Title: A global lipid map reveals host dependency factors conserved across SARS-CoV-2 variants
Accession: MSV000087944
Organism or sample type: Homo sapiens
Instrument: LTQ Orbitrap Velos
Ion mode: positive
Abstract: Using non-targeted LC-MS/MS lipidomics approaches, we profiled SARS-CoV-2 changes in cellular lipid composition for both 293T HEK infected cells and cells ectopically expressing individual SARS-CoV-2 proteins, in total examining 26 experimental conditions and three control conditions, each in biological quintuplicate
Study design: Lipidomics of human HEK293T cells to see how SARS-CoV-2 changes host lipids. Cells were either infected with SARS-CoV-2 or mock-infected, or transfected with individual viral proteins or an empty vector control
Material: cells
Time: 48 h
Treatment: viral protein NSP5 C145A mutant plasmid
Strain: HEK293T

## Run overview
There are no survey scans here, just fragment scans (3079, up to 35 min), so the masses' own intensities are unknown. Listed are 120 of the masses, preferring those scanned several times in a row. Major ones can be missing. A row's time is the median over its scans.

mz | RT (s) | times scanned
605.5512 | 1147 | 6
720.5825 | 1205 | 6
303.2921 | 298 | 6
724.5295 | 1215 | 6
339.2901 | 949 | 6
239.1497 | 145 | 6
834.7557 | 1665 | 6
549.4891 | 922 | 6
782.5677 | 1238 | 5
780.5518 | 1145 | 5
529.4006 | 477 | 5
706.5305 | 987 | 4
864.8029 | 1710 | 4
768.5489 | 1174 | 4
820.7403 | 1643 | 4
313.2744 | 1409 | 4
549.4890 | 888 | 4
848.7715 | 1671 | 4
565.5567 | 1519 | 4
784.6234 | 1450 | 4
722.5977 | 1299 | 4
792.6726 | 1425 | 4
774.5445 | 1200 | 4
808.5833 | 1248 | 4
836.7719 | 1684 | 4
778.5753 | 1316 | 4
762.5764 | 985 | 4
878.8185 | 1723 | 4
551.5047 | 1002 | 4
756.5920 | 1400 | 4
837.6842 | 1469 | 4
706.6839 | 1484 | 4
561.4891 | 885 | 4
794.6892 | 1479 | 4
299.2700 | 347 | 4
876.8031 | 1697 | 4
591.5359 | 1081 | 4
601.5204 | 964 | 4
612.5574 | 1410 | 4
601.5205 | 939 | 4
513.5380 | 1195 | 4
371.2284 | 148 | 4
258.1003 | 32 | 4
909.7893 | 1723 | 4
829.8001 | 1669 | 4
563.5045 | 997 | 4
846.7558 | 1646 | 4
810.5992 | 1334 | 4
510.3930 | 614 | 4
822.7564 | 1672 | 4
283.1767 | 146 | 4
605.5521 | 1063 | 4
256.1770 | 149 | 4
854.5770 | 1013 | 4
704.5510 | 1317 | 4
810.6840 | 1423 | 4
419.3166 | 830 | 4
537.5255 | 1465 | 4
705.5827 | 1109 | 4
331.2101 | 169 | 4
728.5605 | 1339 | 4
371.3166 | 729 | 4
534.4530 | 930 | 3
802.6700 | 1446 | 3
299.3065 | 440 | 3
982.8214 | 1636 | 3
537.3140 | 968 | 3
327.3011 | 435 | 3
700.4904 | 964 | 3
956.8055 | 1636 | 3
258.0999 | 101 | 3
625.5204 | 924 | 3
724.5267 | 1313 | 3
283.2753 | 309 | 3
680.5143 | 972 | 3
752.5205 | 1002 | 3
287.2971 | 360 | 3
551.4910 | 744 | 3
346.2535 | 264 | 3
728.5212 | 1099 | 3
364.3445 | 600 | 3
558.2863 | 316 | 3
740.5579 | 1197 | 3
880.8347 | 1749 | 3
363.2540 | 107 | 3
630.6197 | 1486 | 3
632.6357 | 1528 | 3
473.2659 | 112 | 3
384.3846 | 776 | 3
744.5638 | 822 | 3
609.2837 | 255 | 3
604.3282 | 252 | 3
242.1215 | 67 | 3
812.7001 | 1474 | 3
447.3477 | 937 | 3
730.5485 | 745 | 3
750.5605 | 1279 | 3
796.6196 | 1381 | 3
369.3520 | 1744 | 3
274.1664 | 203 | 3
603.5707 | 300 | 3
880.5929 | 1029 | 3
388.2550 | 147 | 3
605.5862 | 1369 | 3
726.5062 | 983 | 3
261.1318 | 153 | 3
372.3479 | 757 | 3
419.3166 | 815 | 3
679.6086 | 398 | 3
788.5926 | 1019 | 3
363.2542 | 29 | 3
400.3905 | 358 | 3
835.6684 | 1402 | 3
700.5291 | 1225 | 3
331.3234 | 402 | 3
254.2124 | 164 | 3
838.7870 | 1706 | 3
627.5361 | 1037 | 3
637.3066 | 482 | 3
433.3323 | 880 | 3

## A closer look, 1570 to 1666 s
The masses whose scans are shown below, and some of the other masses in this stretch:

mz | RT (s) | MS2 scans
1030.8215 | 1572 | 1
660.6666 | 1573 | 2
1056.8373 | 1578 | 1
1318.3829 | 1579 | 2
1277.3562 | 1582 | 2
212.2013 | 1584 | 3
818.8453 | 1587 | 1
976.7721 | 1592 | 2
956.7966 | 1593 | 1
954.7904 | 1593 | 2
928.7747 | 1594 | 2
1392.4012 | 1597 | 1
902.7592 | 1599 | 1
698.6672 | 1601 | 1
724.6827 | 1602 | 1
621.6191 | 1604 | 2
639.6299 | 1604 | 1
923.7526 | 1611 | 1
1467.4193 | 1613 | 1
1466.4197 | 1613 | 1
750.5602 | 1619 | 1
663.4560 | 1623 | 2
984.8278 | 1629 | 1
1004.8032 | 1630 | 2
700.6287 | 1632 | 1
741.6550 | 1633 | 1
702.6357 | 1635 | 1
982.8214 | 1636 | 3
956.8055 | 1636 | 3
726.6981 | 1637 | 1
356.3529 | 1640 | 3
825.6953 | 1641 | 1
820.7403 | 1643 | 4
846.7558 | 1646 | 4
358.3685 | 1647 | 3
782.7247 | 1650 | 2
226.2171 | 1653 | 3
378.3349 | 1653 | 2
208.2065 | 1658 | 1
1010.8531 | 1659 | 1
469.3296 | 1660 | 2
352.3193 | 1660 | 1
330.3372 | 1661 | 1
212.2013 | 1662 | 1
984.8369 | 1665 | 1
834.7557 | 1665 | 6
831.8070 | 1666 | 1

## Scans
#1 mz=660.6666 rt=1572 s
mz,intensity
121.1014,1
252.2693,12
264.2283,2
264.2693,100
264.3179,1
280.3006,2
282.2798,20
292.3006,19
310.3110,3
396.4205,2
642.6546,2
Cer 18:1;O2/26:0, C44H87NO3, [M+H-H2O]+; ceramide by its class-specific fragments. Double-bond positions are not determined.
Peaks:
252.2693: C17H34N+
264.2693: C18H34N+
282.2798: C18H36NO+
292.3006: C20H38N+

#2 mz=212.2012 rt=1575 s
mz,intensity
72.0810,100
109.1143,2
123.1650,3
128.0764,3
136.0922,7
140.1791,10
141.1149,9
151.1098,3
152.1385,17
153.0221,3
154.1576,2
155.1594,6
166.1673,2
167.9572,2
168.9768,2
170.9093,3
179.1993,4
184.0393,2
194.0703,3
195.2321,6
Ion formula C13H26NO+; adduct and structure open.
Peaks:
72.0810: C4H10N+ (C9H16O lost)

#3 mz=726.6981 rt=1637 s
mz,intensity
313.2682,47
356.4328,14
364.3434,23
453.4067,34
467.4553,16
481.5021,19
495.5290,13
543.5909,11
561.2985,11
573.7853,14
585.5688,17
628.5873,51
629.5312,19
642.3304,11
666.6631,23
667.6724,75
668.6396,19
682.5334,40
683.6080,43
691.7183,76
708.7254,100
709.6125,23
Ion formula probably C45H92NO5+. Much of the strong signal is not assigned to this ion.

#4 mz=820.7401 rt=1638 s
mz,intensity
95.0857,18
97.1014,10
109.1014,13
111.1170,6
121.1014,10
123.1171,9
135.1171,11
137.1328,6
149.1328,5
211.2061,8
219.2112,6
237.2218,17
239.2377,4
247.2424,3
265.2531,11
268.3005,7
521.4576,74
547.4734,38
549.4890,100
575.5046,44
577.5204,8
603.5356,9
Lipid: TG 48:2 (C51H94O6, [M+NH4]+). Only the total of carbons and double bonds is known.
Peaks:
95.0857: C7H11+
97.1014: C7H13+
109.1014: C8H13+
111.1170: C8H15+
121.1014: C9H13+
123.1171: C9H15+
135.1171: C10H15+
137.1328: C10H17+
149.1328: C11H17+
211.2061: C14H27O+
219.2112: C16H27+
237.2218: C16H29O+
239.2377: C16H31O+
265.2531: C18H33O+
268.3005: C18H38N+
521.4576: C33H61O4+
547.4734: C35H63O4+
549.4890: C35H65O4+
575.5046: C37H67O4+
577.5204: C37H69O4+
603.5356: C39H71O4+

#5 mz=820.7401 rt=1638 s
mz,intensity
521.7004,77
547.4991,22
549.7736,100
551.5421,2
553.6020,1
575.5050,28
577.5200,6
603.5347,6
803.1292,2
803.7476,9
Ion formula probably C51H98NO6+.

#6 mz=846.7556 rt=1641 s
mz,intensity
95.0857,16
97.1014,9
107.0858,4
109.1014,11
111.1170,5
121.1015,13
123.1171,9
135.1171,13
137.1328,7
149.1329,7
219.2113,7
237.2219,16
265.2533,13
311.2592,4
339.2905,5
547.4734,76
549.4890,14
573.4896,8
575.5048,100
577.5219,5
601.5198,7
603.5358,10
triacylglycerol; TG 50:3; C53H96O6; [M+NH4]+.
Peaks:
95.0857: C7H11+
97.1014: C7H13+
107.0858: C8H11+
109.1014: C8H13+
111.1170: C8H15+
121.1015: C9H13+
123.1171: C9H15+
135.1171: C10H15+
137.1328: C10H17+
149.1329: C11H17+
219.2113: C16H27+
237.2219: C16H29O+
265.2533: C18H33O+
311.2592: C19H35O3+
339.2905: C21H39O3+
547.4734: C35H63O4+
549.4890: C35H65O4+
573.4896: C37H65O4+
575.5048: C37H67O4+
577.5219: C37H69O4+
601.5198: C39H69O4+
603.5358: C39H71O4+

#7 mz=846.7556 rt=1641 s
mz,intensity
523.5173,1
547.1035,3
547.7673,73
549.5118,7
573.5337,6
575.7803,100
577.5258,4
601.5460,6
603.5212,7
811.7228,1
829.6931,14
Ion formula probably C53H100NO6+. This scan alone may not settle the call. Much of the strong signal is not assigned to this ion.

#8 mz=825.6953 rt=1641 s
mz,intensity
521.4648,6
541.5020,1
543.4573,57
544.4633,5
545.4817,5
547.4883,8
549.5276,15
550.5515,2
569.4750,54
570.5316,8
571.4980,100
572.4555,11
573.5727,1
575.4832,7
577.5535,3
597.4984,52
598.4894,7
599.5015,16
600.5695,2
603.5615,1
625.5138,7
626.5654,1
Comes out with scan 4, and together they fit one molecule, C51H94O6, as [M+NH4]+ there and [M+Na]+ here. That would make the ion C51H94NaO6+.

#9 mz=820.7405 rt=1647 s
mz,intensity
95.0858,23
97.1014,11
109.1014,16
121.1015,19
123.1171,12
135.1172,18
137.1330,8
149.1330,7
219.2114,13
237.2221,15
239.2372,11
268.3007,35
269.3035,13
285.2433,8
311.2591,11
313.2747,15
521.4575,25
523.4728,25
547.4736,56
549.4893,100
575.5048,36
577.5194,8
Ion formula C51H98NO6+; adduct and structure open. Class: Glycerolipids.
Peaks:
95.0858: C7H11+
97.1014: C7H13+
109.1014: C8H13+
121.1015: C9H13+
123.1171: C9H15+
135.1172: C10H15+
137.1330: C10H17+
149.1330: C11H17+
219.2114: C16H27+
237.2221: C16H29O+
239.2372: C16H31O+
268.3007: C18H38N+
285.2433: C17H33O3+
311.2591: C19H35O3+
313.2747: C19H37O3+
521.4575: C33H61O4+
523.4728: C33H63O4+
547.4736: C35H63O4+
549.4893: C35H65O4+
575.5048: C37H67O4+
577.5194: C37H69O4+

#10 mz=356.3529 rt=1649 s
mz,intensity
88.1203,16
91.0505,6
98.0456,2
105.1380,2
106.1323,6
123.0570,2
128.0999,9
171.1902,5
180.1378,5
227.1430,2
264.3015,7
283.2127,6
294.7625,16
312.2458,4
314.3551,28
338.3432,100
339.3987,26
Ion C22H46NO2+, likely [M+H]+ of C22H45NO2; structure open.
Peaks:
338.3432: C22H44NO+ (H2O lost)

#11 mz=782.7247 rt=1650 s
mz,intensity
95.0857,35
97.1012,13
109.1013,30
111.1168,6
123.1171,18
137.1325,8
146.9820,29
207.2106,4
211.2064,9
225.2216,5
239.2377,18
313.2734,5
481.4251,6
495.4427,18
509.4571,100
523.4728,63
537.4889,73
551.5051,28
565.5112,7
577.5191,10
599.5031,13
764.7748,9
triacylglycerol; TG 45:0; C48H92O6; [M+NH4]+.
Peaks:
95.0857: C7H11+
97.1012: C7H13+
109.1013: C8H13+
111.1168: C8H15+
123.1171: C9H15+
137.1325: C10H17+
211.2064: C14H27O+
225.2216: C15H29O+
239.2377: C16H31O+
313.2734: C19H37O3+
481.4251: C30H57O4+
495.4427: C31H59O4+
509.4571: C32H61O4+
523.4728: C33H63O4+
537.4889: C34H65O4+
551.5051: C35H67O4+

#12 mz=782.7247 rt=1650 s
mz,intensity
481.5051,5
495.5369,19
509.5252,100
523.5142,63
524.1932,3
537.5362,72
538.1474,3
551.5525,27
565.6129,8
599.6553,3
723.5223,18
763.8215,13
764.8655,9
Ion formula probably C48H96NO6+. This scan alone may not settle the call.

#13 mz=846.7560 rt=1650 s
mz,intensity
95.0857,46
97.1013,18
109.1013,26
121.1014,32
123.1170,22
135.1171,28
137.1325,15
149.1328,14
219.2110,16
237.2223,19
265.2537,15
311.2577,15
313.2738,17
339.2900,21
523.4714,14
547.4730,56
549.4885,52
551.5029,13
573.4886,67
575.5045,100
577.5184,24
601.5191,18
[M+NH4]+ of TG 50:3, C53H96O6 (rule-based lipid annotation). Only the total of carbons and double bonds is known.
Peaks:
95.0857: C7H11+
97.1013: C7H13+
109.1013: C8H13+
121.1014: C9H13+
123.1170: C9H15+
135.1171: C10H15+
137.1325: C10H17+
149.1328: C11H17+
219.2110: C16H27+
237.2223: C16H29O+
265.2537: C18H33O+
311.2577: C19H35O3+
313.2738: C19H37O3+
339.2900: C21H39O3+
523.4714: C33H63O4+
547.4730: C35H63O4+
549.4885: C35H65O4+
551.5029: C35H67O4+
573.4886: C37H65O4+
575.5045: C37H67O4+
577.5184: C37H69O4+
601.5191: C39H69O4+

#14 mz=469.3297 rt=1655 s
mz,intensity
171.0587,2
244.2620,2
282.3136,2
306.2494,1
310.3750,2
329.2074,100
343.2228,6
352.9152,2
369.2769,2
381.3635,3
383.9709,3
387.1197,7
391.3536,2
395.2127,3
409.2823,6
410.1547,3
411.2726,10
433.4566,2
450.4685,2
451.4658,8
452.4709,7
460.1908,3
Ion formula probably C28H46NaO4+. This scan alone may not settle the call.

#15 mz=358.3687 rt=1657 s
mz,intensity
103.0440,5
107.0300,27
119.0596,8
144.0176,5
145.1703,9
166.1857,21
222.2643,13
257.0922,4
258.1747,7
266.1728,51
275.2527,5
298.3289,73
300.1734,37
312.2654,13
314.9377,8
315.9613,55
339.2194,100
Ion formula probably C22H48NO2+. This scan alone may not settle the call.

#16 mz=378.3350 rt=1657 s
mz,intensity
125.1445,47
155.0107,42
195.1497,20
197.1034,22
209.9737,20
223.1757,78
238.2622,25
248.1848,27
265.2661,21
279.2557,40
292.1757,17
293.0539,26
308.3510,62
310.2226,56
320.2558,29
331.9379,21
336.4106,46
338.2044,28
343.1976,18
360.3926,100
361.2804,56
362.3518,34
Ion formula C22H45NNaO2+; adduct and structure open. This ion alone may not settle the call. Much of the strong signal is not assigned to this ion.

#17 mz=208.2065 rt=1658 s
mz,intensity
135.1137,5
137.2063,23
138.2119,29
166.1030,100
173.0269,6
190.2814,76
Ion formula probably C14H26N+. Much of the strong signal is not assigned to this ion.

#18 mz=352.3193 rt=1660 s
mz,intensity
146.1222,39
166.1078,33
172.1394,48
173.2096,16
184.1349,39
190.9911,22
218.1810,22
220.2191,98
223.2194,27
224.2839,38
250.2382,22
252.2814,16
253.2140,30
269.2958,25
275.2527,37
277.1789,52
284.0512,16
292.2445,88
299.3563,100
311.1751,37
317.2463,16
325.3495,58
Ion formula probably C20H43NNaO2+. This ion alone may not settle the call. Much of the strong signal is not assigned to this ion.

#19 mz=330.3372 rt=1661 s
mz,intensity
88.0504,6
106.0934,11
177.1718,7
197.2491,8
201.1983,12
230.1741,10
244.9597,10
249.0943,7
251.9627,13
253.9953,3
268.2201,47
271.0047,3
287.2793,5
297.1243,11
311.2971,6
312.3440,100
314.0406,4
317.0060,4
Ion formula probably C20H44NO2+. Much of the strong signal is not assigned to this ion.

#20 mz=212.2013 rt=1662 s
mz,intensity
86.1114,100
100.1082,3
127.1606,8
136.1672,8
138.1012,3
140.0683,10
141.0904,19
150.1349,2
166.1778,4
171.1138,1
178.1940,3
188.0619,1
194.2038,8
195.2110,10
Ion formula probably C13H26NO+. Much of the strong signal is not assigned to this ion.

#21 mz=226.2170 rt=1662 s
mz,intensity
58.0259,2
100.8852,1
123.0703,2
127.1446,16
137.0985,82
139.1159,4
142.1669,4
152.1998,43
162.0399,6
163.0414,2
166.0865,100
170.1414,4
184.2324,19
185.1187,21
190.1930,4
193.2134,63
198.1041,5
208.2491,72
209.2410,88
Ion formula probably C14H28NO+. This scan alone may not settle the call. Much of the strong signal is not assigned to this ion.

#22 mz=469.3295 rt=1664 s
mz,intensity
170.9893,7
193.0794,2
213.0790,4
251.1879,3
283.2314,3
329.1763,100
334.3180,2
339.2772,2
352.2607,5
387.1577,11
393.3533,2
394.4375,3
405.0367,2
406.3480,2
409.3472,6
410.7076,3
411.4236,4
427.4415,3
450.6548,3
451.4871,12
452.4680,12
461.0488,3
Ion formula probably C28H46NaO4+. This scan alone may not settle the call. Much of the strong signal is not assigned to this ion.

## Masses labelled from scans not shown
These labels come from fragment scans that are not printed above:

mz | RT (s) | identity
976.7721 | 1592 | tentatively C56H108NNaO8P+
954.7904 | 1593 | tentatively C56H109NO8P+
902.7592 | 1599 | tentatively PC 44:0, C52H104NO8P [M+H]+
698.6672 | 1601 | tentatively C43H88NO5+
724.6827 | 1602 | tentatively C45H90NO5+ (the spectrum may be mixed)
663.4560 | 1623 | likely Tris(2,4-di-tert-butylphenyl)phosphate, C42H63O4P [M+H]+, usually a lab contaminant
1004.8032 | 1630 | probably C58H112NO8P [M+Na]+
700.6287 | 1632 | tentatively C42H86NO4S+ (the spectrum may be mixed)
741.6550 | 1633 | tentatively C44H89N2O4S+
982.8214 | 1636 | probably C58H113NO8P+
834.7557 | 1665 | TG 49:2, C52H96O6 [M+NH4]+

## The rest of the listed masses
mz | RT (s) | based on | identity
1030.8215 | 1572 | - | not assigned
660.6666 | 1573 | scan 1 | Cer 18:1;O2/26:0, C44H87NO3 [M+H-H2O]+
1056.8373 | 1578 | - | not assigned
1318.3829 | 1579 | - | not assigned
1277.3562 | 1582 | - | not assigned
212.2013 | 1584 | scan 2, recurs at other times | C13H26NO+ (perhaps background, or a peak's tail)
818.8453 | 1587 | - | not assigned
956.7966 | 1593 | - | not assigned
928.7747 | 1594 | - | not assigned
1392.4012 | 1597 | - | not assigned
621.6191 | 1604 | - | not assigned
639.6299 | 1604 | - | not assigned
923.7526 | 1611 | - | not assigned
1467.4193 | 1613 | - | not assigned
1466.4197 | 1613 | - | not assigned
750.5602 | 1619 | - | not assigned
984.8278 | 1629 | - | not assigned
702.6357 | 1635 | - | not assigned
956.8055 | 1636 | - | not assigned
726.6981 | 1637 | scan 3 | tentatively C45H92NO5+ (the spectrum may be mixed)
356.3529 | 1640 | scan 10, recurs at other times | probably C22H45NO2 [M+H]+ (perhaps background, or a peak's tail)
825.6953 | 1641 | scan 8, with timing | probably [M+Na]+ of the molecule that gives 820.7403 (TG 48:2)
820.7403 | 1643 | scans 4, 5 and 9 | TG 48:2, C51H94O6 [M+NH4]+
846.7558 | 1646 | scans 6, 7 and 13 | TG 50:3, C53H96O6 [M+NH4]+
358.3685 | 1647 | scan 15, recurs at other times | tentatively C22H48NO2+ (perhaps background, or a peak's tail)
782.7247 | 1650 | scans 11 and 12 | TG 45:0, C48H92O6 [M+NH4]+
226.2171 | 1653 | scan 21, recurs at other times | tentatively C14H28NO+ (the spectrum may be mixed) (perhaps background, or a peak's tail)
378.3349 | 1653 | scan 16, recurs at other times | probably C22H45NNaO2+ (the spectrum may be mixed) (perhaps background, or a peak's tail)
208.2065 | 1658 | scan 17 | tentatively C14H26N+ (the spectrum may be mixed)
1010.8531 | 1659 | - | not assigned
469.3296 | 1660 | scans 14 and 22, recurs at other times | tentatively C28H46NaO4+ (perhaps background, or a peak's tail)
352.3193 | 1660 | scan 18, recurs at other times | tentatively C20H43NNaO2+ (the spectrum may be mixed) (perhaps background, or a peak's tail)
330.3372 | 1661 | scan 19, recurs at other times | tentatively C20H44NO2+ (the spectrum may be mixed) (perhaps background, or a peak's tail)
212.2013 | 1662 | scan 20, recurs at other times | tentatively C13H26NO+ (the spectrum may be mixed) (perhaps background, or a peak's tail)
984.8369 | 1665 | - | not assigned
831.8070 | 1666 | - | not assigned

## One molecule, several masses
- At 1643 s, 2 masses probably come from one molecule, TG 48:2 (C51H94O6): 820.7403 [M+NH4]+ and 825.6953 [M+Na]+.